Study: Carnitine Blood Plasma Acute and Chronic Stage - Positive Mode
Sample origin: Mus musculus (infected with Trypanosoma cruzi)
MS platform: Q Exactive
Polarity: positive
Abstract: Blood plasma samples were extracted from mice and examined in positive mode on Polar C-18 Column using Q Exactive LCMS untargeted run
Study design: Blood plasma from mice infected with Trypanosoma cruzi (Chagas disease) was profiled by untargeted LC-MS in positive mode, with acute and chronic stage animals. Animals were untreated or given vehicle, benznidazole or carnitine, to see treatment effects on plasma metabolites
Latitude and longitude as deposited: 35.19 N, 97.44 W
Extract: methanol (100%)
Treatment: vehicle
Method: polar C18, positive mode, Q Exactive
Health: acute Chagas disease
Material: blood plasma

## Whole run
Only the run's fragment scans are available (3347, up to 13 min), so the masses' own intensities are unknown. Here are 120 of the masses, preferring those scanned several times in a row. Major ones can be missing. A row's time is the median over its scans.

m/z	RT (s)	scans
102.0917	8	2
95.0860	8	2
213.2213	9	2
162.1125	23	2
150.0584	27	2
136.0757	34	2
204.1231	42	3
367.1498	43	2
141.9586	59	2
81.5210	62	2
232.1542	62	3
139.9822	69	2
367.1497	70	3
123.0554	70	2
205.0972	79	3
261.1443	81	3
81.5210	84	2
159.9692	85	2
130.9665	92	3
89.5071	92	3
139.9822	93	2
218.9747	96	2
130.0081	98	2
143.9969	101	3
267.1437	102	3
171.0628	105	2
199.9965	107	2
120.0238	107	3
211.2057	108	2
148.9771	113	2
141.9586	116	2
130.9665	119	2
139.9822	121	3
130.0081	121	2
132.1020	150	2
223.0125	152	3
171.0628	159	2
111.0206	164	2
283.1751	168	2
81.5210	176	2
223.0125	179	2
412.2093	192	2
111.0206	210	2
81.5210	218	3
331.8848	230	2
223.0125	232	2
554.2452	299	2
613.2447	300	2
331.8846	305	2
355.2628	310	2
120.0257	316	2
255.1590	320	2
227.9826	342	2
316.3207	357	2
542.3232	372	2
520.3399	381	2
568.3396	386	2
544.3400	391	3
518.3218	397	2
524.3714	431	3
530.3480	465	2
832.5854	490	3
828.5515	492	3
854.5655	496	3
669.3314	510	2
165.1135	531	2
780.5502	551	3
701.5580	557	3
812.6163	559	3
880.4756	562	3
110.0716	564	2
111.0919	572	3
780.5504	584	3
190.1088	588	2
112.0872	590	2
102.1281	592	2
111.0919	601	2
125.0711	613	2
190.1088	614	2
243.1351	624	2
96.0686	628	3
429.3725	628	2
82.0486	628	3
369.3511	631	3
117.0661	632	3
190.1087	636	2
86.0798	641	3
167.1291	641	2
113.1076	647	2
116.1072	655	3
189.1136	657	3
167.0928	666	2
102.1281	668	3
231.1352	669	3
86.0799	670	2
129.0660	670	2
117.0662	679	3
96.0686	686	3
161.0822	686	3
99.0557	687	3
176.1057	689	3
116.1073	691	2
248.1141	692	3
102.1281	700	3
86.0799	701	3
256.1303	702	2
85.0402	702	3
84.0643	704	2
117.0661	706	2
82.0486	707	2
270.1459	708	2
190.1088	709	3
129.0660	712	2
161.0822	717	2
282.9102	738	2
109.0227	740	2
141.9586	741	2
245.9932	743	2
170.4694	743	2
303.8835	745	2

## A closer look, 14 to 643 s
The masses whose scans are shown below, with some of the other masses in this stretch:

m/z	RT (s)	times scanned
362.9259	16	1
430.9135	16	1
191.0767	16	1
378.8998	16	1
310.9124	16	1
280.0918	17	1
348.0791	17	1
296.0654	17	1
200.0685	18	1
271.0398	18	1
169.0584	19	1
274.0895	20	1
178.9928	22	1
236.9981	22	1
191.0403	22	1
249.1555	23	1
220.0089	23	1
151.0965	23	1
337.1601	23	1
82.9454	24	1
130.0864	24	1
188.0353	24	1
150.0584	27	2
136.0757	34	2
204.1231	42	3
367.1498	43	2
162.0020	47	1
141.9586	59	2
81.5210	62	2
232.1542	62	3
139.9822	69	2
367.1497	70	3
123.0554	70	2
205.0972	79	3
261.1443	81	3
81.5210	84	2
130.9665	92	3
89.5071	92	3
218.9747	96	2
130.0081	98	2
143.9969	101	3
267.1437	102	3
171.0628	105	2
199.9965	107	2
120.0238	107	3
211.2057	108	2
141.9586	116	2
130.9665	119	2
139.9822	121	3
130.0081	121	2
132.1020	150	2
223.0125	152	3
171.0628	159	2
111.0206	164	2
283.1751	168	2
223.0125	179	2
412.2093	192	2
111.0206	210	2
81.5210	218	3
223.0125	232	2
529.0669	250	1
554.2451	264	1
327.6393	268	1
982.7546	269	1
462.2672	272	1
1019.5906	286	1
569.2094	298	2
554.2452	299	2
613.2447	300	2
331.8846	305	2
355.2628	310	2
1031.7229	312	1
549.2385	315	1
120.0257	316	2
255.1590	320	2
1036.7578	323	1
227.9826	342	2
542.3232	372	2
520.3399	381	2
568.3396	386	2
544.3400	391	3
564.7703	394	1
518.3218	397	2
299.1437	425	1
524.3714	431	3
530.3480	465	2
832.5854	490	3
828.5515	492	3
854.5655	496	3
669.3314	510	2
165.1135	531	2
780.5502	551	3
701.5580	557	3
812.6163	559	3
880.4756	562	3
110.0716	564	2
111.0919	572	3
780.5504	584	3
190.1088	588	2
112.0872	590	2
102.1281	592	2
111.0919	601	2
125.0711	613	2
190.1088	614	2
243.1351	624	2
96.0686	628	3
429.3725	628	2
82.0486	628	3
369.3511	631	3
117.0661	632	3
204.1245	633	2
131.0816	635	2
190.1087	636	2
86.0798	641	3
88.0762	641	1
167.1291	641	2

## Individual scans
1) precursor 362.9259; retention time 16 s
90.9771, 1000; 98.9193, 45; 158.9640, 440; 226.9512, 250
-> Likely salt cluster ion. (p = 0.80)

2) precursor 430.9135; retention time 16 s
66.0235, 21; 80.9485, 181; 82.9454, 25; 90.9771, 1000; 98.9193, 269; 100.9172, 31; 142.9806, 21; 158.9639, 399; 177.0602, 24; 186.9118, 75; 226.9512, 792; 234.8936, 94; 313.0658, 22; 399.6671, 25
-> Likely salt cluster ion. (p = 0.84)

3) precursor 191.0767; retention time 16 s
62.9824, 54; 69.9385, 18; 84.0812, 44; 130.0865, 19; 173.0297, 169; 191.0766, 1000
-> No confident match or formula.

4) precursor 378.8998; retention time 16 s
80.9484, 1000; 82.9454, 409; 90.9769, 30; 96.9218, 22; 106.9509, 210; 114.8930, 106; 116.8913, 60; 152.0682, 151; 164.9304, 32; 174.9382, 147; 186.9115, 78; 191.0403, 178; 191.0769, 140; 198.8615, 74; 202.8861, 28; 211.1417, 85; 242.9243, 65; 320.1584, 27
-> Likely inorganic or metal-containing ion. (p = 0.80)

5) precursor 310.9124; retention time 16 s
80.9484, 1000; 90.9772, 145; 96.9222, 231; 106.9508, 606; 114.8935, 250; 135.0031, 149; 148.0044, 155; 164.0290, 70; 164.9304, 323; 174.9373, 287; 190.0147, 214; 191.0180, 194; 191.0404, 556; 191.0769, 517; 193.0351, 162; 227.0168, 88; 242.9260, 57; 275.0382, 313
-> Likely inorganic or metal-containing ion. This scan alone may not settle the call. (p = 0.77)

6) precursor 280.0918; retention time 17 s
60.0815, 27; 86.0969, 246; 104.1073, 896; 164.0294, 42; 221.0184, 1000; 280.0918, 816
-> Glycero-3-phosphocholine, C[N+](C)(C)CCOP(=O)([O-])OCC(O)CO; C8H20NO6P, [M+Na]+. No standard was run. (p = 0.98). Class: Glycerophospholipids.
Structure candidates for C8H20NO6P [M+Na]+, most likely first:
- Glycero-3-phosphocholine, C[N+](C)(C)CCOP(=O)([O-])OCC(O)CO: 0.98
- something else: 0.02
Peaks:
- 86.0969 = C5H12N+
- 104.1073 = C5H14NO+ choline
- 221.0184 = C5H11NaO6P+ from *CCOP(=O)([O-])OCC(O)CO
- 280.0918 = C8H20NNaO6P+ precursor

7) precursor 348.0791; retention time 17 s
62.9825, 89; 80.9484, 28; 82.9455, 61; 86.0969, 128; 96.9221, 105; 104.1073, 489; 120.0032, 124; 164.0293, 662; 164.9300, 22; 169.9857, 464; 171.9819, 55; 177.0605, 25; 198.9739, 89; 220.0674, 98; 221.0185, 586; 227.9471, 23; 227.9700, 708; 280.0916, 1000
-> Fragments with one fitting formula: 104.1073 C5H14NO+, 86.0969 C5H12N+. Commonly read as 104.1073 (choline), though other structures fit.

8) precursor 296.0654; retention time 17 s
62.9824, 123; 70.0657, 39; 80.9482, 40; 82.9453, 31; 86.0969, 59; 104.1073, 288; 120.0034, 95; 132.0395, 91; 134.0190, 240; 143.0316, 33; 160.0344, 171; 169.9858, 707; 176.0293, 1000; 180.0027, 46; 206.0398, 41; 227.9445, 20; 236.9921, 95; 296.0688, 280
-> Elutes with scan 6, and the two masses fit one molecule, C8H20NO6P, as [M+Na]+ there and [M+K]+ here. The ion is then C8H20KNO6P+.

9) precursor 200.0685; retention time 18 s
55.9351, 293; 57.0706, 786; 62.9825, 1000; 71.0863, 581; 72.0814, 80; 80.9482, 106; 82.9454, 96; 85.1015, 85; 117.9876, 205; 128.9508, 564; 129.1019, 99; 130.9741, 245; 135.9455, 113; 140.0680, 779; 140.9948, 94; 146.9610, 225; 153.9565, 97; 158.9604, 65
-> Ion formula C7H15KNO3+; adduct and structure open. This ion alone may not settle the call.

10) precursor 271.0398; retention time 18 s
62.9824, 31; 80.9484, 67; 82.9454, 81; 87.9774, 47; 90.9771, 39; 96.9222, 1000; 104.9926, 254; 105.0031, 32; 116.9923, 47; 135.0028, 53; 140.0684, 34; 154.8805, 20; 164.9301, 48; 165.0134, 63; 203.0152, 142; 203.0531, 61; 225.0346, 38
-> Likely inorganic or metal-containing ion. This scan alone may not settle the call. (p = 0.78)

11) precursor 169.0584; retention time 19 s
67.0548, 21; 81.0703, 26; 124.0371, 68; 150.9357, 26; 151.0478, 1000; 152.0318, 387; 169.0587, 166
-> Glutamine, NC(=O)CCC(N)C(=O)O; C5H10N2O3, [M+Na]+. No standard was run. (p = 0.94). Class: Carboxylic acids and derivatives.
Structure candidates for C5H10N2O3 [M+Na]+, most likely first:
- Glutamine, NC(=O)CCC(N)C(=O)O: 0.94
- something else: 0.06
Peaks:
- 124.0371 = C4H7NNaO2+ loss of CH3NO
- 151.0478 = C5H8N2NaO2+ loss of H2O
- 152.0318 = C5H7NNaO3+ loss of NH3
- 169.0587 = C5H10N2NaO3+ precursor

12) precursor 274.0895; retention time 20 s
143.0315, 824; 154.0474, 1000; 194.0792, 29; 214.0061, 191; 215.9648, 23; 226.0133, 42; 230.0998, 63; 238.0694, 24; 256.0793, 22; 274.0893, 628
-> Likely CC(NC(C=O)C(O)C(O)C(O)CO)C(=O)O (C9H17NO7, [M+Na]+). (p = 0.81).
Structure candidates for C9H17NO7 [M+Na]+, most likely first:
- CC(NC(C=O)C(O)C(O)C(O)CO)C(=O)O: 0.81
- CC(NC1C(O)OC(CO)C(O)C1O)C(=O)O (in silico): 0.03
- something else: 0.16
Peaks:
- 143.0315 = C4H8NaO4+
- 154.0474 = C5H9NNaO3+
- 230.0998 = C8H17NNaO5+ loss of CO2
- 274.0893 = C9H17NNaO7+ precursor

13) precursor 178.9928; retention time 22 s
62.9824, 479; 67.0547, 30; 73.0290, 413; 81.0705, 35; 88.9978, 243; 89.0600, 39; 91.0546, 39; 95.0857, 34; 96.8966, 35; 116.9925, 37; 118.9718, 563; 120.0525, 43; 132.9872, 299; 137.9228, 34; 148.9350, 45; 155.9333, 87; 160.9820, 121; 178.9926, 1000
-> Precursor loses H2O to 160.9820, CH2O2 to 132.9872, C2H4O2 to 118.9718.

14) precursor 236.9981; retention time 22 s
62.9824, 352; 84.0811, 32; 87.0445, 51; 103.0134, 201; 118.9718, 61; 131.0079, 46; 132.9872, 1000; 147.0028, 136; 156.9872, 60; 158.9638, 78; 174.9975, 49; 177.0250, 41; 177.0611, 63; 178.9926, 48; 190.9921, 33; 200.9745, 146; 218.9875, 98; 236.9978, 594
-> Likely inorganic or metal-containing ion. This scan alone may not settle the call. (p = 0.78)

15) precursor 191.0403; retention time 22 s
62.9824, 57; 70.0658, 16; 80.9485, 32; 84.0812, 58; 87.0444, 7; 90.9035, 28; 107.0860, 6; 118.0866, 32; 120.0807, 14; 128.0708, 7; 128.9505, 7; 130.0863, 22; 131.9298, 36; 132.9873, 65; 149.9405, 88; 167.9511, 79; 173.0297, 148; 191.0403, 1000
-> Comes out with scan 11, and together they fit one molecule, C5H10N2O3, as [M+Na]+ there and [M+2Na-H]+ here. Going by this scan only: Precursor loses H2O to 173.0297.

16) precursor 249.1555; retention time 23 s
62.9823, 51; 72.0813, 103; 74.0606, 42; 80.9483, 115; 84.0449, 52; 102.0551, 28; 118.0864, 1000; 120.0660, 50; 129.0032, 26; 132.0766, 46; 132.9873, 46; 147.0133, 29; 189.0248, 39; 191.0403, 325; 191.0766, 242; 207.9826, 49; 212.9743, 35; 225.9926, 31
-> Best ion formula, uncertain: C9H21N4O4+. This ion alone may not settle the call. (p = 0.65).
Peaks:
- 72.0813 = C4H10N+
- 74.0606 = C3H8NO+
- 84.0449 = C4H6NO+
- 118.0864 = C5H12NO2+
- 120.0660 = C4H10NO3+
- 132.0766 = C4H10N3O2+

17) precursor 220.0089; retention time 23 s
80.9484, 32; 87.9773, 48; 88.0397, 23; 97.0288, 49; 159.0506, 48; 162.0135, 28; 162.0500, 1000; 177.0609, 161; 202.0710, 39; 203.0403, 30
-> Reads as iron adduct ion (FeC6H14NO2S+). This scan alone may not settle the call. (p = 0.85)

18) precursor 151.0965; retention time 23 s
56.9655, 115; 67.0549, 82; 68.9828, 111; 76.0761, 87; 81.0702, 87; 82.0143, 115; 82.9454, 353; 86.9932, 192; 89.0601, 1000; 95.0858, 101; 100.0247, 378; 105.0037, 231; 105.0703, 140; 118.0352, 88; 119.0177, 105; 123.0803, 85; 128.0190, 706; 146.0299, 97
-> Likely Triethylene glycol, OCCOCCOCCO (C6H14O4, [M+H]+). Some main peaks are unassigned, so the spectrum may be mixed.

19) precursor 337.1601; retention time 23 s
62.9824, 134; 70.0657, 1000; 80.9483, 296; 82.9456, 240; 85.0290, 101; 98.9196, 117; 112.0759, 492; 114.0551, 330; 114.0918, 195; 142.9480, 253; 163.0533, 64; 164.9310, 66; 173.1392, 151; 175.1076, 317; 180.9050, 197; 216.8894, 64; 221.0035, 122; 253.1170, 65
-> Formula candidates: C13H25N2O8+ 0.23. Precursor loses C6H10O5 to 175.1076. Fragments with one fitting formula: 114.0918 C6H12NO+, 114.0551 C5H8NO2+, 112.0759 C6H10NO+, 85.0290 C4H5O2+, 70.0657 C4H8N+. Commonly read as 70.0657 (proline immonium), though other structures fit.

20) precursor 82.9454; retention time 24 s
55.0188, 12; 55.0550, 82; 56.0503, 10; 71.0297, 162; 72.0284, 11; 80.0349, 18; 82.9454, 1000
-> No confident match or formula.

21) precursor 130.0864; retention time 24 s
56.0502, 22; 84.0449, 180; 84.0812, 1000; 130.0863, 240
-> Tentatively Pipecolic acid, O=C(O)C1CCCCN1 (C6H11NO2, [M+H]+). (p = 0.70). Class: Carboxylic acids and derivatives.
Structure candidates for C6H11NO2 [M+H]+, most likely first:
- Pipecolic acid, O=C(O)C1CCCCN1: 0.70
- something else: 0.30
Peaks:
- 84.0449 = C4H6NO+ loss of C2H6O
- 84.0812 = C5H10N+ loss of CH2O2
- 130.0863 = C6H12NO2+ precursor

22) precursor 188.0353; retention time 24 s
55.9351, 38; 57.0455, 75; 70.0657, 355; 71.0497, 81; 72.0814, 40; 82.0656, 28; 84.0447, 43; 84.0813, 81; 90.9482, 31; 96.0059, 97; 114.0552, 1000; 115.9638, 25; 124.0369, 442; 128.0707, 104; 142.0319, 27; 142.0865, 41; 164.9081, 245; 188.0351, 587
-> Likely Methionine sulfoxide, C[S+]([O-])CCC(N)C(=O)O (C5H11NO3S, [M+Na]+). (p = 0.82).
Structure candidates for C5H11NO3S [M+Na]+, most likely first:
- Methionine sulfoxide, C[S+]([O-])CCC(N)C(=O)O: 0.82
- something else: 0.18
Peaks:
- 70.0657 = C4H8N+
- 71.0497 = C4H7O+
- 84.0447 = C4H6NO+
- 84.0813 = C5H10N+
- 96.0059 = C2H3NNaO2+ loss of C3H8OS
- 114.0552 = C5H8NO2+
- 124.0369 = C4H7NNaO2+ loss of CH4OS
- 188.0351 = C5H11NNaO3S+ precursor

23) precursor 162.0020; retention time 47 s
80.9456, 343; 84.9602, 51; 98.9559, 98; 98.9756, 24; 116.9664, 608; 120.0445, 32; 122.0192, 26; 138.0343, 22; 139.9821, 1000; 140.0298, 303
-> Likely inorganic or metal-containing ion. (p = 0.80)

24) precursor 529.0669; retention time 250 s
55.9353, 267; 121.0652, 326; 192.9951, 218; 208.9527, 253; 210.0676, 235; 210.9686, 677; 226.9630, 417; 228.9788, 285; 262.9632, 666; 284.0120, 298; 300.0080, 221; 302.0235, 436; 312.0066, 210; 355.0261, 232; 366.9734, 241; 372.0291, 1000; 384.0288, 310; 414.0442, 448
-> Fragments with one fitting formula: 121.0652 C8H9O+.

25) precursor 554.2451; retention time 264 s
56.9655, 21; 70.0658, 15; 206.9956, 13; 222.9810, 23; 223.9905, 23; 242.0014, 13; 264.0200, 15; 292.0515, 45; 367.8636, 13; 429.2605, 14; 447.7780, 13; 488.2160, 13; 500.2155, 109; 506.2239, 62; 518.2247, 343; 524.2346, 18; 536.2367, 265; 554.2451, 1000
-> Precursor loses H2O to 536.2367, 2 H2O to 518.2247, 3 H2O to 500.2155.

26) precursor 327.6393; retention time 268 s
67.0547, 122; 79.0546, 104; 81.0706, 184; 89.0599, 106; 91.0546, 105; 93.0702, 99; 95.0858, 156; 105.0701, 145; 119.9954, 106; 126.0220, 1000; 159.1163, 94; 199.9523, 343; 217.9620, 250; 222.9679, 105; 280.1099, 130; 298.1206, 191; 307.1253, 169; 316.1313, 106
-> Fragments with one fitting formula: 105.0701 C8H9+, 95.0858 C7H11+, 93.0702 C7H9+, 91.0546 C7H7+, 89.0599 C4H9O2+, 81.0706 C6H9+, 79.0546 C6H7+, 67.0547 C5H7+.

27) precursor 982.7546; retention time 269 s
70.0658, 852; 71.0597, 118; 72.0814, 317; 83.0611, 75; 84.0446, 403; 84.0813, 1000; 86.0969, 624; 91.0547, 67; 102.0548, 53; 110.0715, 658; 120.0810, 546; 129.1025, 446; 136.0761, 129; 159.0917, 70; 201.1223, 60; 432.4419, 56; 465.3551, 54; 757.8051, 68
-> Fragments with one fitting formula: 159.0917 C10H11N2+, 136.0761 C8H10NO+, 129.1025 C6H13N2O+, 120.0810 C8H10N+, 110.0715 C5H8N3+, 102.0548 C4H8NO2+, 91.0547 C7H7+, 86.0969 C5H12N+, 84.0813 C5H10N+, 84.0446 C4H6NO+, 83.0611 C4H7N2+, 72.0814 C4H10N+, 70.0658 C4H8N+. Commonly read as 120.0810 (phenylalanine immonium), 110.0715 (histidine immonium), 86.0969 (leucine or isoleucine immonium), though other structures fit.

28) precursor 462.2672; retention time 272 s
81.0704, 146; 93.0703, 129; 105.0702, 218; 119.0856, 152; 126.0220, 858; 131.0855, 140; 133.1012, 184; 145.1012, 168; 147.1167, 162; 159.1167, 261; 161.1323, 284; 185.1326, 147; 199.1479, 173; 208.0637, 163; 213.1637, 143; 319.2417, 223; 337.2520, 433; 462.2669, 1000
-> Best ion formula, uncertain: C26H40NO4S+. (p = 0.64).
Peaks:
- 81.0704 = C6H9+
- 93.0703 = C7H9+
- 105.0702 = C8H9+
- 119.0856 = C9H11+
- 126.0220 = C2H8NO3S+
- 131.0855 = C10H11+
- 133.1012 = C10H13+
- 145.1012 = C11H13+
- 147.1167 = C11H15+
- 159.1167 = C12H15+
- 161.1323 = C12H17+
- 185.1326 = C14H17+
- 199.1479 = C15H19+
- 208.0637 = C7H14NO4S+
- 213.1637 = C16H21+
- 319.2417 = C24H31+
- 337.2520 = C24H33O+
- 462.2669 = C26H40NO4S+ precursor

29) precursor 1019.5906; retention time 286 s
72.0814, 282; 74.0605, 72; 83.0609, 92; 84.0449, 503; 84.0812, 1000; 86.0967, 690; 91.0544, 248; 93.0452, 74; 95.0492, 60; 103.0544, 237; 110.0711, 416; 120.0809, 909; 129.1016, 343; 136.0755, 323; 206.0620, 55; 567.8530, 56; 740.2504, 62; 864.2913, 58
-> Fragments with one fitting formula: 120.0809 C8H10N+, 110.0711 C5H8N3+, 103.0544 C8H7+, 95.0492 C6H7O+, 93.0452 C5H5N2+, 91.0544 C7H7+, 86.0967 C5H12N+, 84.0812 C5H10N+, 84.0449 C4H6NO+, 83.0609 C4H7N2+, 74.0605 C3H8NO+, 72.0814 C4H10N+. Commonly read as 120.0809 (phenylalanine immonium), 110.0711 (histidine immonium), 91.0544 (benzyl or tropylium), though other structures fit.

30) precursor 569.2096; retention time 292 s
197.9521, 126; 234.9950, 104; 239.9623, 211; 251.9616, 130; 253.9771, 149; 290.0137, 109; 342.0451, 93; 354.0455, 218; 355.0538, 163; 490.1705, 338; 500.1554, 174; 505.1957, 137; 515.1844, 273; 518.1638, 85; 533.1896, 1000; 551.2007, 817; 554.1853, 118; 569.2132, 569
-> Formula candidates: C24H33N4O12+ 0.29. Precursor loses H2O to 551.2007, 2 H2O to 533.1896, CH2O2 + H2O to 505.1957.

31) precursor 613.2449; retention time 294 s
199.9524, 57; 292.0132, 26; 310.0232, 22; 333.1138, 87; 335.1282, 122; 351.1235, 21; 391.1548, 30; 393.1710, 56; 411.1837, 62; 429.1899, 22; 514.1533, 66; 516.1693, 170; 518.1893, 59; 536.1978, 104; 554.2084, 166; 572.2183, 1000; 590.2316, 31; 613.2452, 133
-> Formula candidates: C27H42N4O8PS+ 0.09.

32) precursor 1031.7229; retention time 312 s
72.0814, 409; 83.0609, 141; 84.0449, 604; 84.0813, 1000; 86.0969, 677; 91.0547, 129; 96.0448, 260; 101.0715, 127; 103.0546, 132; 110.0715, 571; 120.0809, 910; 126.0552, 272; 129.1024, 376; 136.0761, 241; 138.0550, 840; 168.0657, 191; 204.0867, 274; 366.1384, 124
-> Fragments with one fitting formula: 168.0657 C8H10NO3+, 138.0550 C7H8NO2+, 136.0761 C8H10NO+, 129.1024 C6H13N2O+, 126.0552 C6H8NO2+, 120.0809 C8H10N+, 110.0715 C5H8N3+, 103.0546 C8H7+, 101.0715 C4H9N2O+, 96.0448 C5H6NO+, 91.0547 C7H7+, 86.0969 C5H12N+, 84.0813 C5H10N+, 84.0449 C4H6NO+, 83.0609 C4H7N2+, 72.0814 C4H10N+. Commonly read as 136.0761 (tyrosine immonium), 120.0809 (phenylalanine immonium), 110.0715 (histidine immonium), though other structures fit.

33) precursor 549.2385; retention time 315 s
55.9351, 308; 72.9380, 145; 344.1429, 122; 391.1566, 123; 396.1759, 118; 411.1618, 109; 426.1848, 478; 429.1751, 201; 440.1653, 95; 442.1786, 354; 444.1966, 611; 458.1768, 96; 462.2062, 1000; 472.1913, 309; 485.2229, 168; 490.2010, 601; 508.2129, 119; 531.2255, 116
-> Formula candidates: C34H33N2O5+ 0.87. If right, neutral C34H32N2O5, [M+H]+. Under C34H33N2O5+: fragments: 508.2129 C32H30NO5+, 490.2010 C32H28NO4+, 485.2229 C33H29N2O2+, 472.1913 C32H26NO3+, 462.2062 C31H28NO3+, 458.1768 C31H24NO3+, 444.1966 C31H26NO2+, 440.1653 C31H22NO2+, 426.1848 C31H24NO+, 411.1618 C27H23O4+, 396.1759 C30H22N+, 391.1566 C24H23O5+, 344.1429 C26H18N+. Precursor loses CH2O2 + H2O to 485.2229.

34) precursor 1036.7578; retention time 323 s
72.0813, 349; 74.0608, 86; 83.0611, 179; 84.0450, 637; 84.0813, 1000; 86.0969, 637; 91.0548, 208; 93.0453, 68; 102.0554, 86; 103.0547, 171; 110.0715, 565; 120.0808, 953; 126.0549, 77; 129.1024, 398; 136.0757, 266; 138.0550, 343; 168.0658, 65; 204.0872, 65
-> Fragments with one fitting formula: 168.0658 C8H10NO3+, 138.0550 C7H8NO2+, 136.0757 C8H10NO+, 129.1024 C6H13N2O+, 120.0808 C8H10N+, 110.0715 C5H8N3+, 103.0547 C8H7+, 102.0554 C4H8NO2+, 93.0453 C5H5N2+, 91.0548 C7H7+, 86.0969 C5H12N+, 84.0813 C5H10N+, 84.0450 C4H6NO+, 83.0611 C4H7N2+, 74.0608 C3H8NO+, 72.0813 C4H10N+. Commonly read as 136.0757 (tyrosine immonium), 120.0808 (phenylalanine immonium), 110.0715 (histidine immonium), though other structures fit.

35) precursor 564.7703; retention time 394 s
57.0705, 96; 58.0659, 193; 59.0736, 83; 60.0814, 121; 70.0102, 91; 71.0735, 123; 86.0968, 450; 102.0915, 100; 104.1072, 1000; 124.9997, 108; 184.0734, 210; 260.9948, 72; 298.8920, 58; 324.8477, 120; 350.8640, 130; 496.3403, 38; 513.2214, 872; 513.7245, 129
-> Fragments with one fitting formula: 104.1072 C5H14NO+, 102.0915 C5H12NO+, 86.0968 C5H12N+, 60.0814 C3H10N+, 58.0659 C3H8N+, 57.0705 C4H9+. Commonly read as 104.1072 (choline), though other structures fit.

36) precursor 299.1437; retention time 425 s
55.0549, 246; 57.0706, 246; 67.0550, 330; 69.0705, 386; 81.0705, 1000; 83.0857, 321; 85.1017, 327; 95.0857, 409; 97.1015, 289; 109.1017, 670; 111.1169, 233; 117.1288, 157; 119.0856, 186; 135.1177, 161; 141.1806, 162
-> Formula candidates: C22H19O+ 0.73. Under C22H19O+: assigned product ions: 119.0856 C9H11+, 95.0857 C7H11+, 83.0857 C6H11+, 81.0705 C6H9+, 69.0705 C5H9+, 67.0550 C5H7+, 57.0706 C4H9+, 55.0549 C4H7+.

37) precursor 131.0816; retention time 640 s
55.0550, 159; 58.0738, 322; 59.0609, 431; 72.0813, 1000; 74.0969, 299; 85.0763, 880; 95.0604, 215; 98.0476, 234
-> Likely formula C5H10N2O2 ([M+H]+, ion C5H11N2O2+). (p = 0.83).
Peaks:
- 55.0550 = C4H7+ loss of CH4N2O2
- 59.0609 = C2H7N2+ loss of C3H4O2
- 72.0813 = C4H10N+ loss of CHNO2
- 85.0763 = C4H9N2+ loss of CH2O2
- 95.0604 = C5H7N2+ loss of 2 H2O

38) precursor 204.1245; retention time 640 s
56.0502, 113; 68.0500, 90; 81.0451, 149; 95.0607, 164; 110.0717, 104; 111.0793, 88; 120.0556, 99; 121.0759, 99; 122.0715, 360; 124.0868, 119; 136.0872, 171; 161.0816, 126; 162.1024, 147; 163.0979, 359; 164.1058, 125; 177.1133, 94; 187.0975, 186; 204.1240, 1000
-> Ion formula C10H14N5+; adduct and structure open. (p = 1.00).
Peaks:
- 56.0502 = C3H6N+
- 68.0500 = C4H6N+
- 81.0451 = C4H5N2+
- 95.0607 = C5H7N2+
- 110.0717 = C5H8N3+ loss of C5H6N2
- 120.0556 = C6H6N3+ loss of C4H8N2
- 121.0759 = C7H9N2+ loss of C3H5N3
- 122.0715 = C6H8N3+ loss of C4H6N2
- 124.0868 = C6H10N3+ loss of C4H4N2
- 136.0872 = C7H10N3+ loss of C3H4N2
- 161.0816 = C8H9N4+ loss of C2H5N
- 162.1024 = C9H12N3+ loss of CH2N2
- 163.0979 = C8H11N4+ loss of C2H3N
- 164.1058 = C8H12N4+•
- 187.0975 = C10H11N4+ loss of NH3
- 204.1240 = C10H14N5+ precursor

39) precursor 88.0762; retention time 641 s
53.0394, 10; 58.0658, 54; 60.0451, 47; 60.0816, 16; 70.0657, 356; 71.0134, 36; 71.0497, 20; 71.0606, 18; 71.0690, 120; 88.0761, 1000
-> Likely formula C4H9NO ([M+H]+, ion C4H10NO+). (p = 0.98).
Structure candidates for C4H9NO [M+H]+, most likely first:
- 2-(1-Aziridinyl)ethanol, OCCN1CC1: 0.09
- pyrrolidin-3-ol, OC1CCNC1: 0.04
- something else: 0.87
Peaks:
- 58.0658 = C3H8N+ loss of CH2O
- 60.0451 = C2H6NO+ loss of C2H4
- 60.0816 = C3H10N+ loss of CO
- 70.0657 = C4H8N+ loss of H2O
- 71.0497 = C4H7O+ loss of NH3
- 88.0761 = C4H10NO+ precursor

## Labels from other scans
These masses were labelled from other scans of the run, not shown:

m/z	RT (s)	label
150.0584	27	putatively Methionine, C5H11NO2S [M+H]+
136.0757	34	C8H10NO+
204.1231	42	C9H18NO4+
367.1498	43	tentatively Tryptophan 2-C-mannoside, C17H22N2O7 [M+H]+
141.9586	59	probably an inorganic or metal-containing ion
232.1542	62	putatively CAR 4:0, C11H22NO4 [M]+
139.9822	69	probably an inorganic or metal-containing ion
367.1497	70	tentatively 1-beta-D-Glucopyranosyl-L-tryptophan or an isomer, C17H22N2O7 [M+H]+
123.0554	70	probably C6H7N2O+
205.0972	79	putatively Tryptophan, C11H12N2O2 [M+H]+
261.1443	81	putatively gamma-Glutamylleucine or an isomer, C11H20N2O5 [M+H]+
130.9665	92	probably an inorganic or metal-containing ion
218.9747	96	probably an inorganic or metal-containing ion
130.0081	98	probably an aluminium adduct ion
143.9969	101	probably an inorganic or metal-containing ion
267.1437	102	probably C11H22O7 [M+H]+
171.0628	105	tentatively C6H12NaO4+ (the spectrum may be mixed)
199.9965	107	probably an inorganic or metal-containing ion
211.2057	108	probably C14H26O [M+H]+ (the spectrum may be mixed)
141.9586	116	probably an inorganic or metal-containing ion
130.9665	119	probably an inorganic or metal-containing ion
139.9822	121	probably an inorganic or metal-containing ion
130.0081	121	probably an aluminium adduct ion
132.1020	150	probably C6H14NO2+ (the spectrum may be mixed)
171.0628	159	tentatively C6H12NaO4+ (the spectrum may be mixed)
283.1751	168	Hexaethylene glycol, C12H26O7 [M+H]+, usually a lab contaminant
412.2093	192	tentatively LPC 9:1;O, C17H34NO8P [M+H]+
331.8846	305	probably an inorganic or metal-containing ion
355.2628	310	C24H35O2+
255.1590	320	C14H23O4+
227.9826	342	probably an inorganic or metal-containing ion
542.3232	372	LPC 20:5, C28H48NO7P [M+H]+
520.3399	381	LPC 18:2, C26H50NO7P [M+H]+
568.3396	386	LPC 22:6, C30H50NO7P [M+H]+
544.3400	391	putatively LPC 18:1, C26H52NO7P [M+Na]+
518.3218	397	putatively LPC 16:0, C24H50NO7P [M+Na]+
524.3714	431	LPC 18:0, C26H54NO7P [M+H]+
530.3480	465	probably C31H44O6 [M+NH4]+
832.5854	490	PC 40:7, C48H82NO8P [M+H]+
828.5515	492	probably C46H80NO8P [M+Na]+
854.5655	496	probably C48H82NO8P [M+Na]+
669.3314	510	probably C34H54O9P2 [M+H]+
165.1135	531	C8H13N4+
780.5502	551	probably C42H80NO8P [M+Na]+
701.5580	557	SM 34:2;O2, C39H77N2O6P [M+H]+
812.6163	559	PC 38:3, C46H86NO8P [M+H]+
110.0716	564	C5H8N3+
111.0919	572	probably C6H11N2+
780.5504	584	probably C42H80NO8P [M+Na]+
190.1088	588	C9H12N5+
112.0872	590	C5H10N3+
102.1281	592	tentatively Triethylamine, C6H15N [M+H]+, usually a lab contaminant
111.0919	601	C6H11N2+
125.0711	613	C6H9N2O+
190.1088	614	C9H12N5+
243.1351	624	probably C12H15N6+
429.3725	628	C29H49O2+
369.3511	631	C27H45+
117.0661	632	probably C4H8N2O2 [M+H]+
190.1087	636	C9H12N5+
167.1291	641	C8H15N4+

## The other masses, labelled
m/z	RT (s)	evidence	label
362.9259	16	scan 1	probably a salt cluster ion
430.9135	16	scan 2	probably a salt cluster ion
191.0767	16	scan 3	unassigned
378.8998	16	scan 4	probably an inorganic or metal-containing ion
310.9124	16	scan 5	probably an inorganic or metal-containing ion
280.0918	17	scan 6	Glycero-3-phosphocholine, C8H20NO6P [M+Na]+
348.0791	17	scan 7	unassigned
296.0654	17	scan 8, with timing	probably [M+K]+ of the molecule that gives 280.0918 (Glycero-3-phosphocholine)
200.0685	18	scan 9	probably C7H15KNO3+
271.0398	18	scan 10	probably an inorganic or metal-containing ion
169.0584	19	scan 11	Glutamine, C5H10N2O3 [M+Na]+
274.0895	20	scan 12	likely CC(NC(C=O)C(O)C(O)C(O)CO)C(=O)O, C9H17NO7 [M+Na]+
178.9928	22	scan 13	unassigned
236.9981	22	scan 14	probably an inorganic or metal-containing ion
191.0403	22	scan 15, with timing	probably [M+2Na-H]+ of the molecule that gives 169.0584 (Glutamine)
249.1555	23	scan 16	tentatively C9H21N4O4+
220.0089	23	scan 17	probably an iron adduct ion
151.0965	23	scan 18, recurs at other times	likely Triethylene glycol, C6H14O4 [M+H]+ (the spectrum may be mixed), usually a lab contaminant (perhaps background, or a peak's tail)
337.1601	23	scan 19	unassigned
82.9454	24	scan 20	unassigned
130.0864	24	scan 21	tentatively Pipecolic acid, C6H11NO2 [M+H]+
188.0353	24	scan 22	likely Methionine sulfoxide, C5H11NO3S [M+Na]+
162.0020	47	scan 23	probably an inorganic or metal-containing ion
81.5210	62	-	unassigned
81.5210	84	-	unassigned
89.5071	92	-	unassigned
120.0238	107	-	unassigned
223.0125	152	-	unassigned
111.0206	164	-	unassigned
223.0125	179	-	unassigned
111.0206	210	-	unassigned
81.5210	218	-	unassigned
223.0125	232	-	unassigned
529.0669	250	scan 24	unassigned
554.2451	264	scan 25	unassigned
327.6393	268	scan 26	unassigned
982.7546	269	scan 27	unassigned
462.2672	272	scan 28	tentatively C26H40NO4S+
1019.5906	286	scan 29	unassigned
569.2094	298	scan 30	unassigned
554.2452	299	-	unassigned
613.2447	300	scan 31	unassigned
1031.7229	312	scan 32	unassigned
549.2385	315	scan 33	unassigned
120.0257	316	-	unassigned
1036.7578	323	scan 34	unassigned
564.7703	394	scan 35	unassigned
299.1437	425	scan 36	unassigned
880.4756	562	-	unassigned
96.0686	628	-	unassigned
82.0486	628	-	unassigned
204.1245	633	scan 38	C10H14N5+
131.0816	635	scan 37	probably C5H10N2O2 [M+H]+
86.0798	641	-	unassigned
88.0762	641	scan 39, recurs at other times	probably C4H9NO [M+H]+ (perhaps background, or a peak's tail)

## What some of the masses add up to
- At 17 s, 2 masses probably come from one molecule, Glycero-3-phosphocholine (C8H20NO6P): 280.0918 [M+Na]+ and 296.0654 [M+K]+.
- At 19 s, 2 masses probably come from one molecule, Glutamine (C5H10N2O3): 169.0584 [M+Na]+ and 191.0403 [M+2Na-H]+.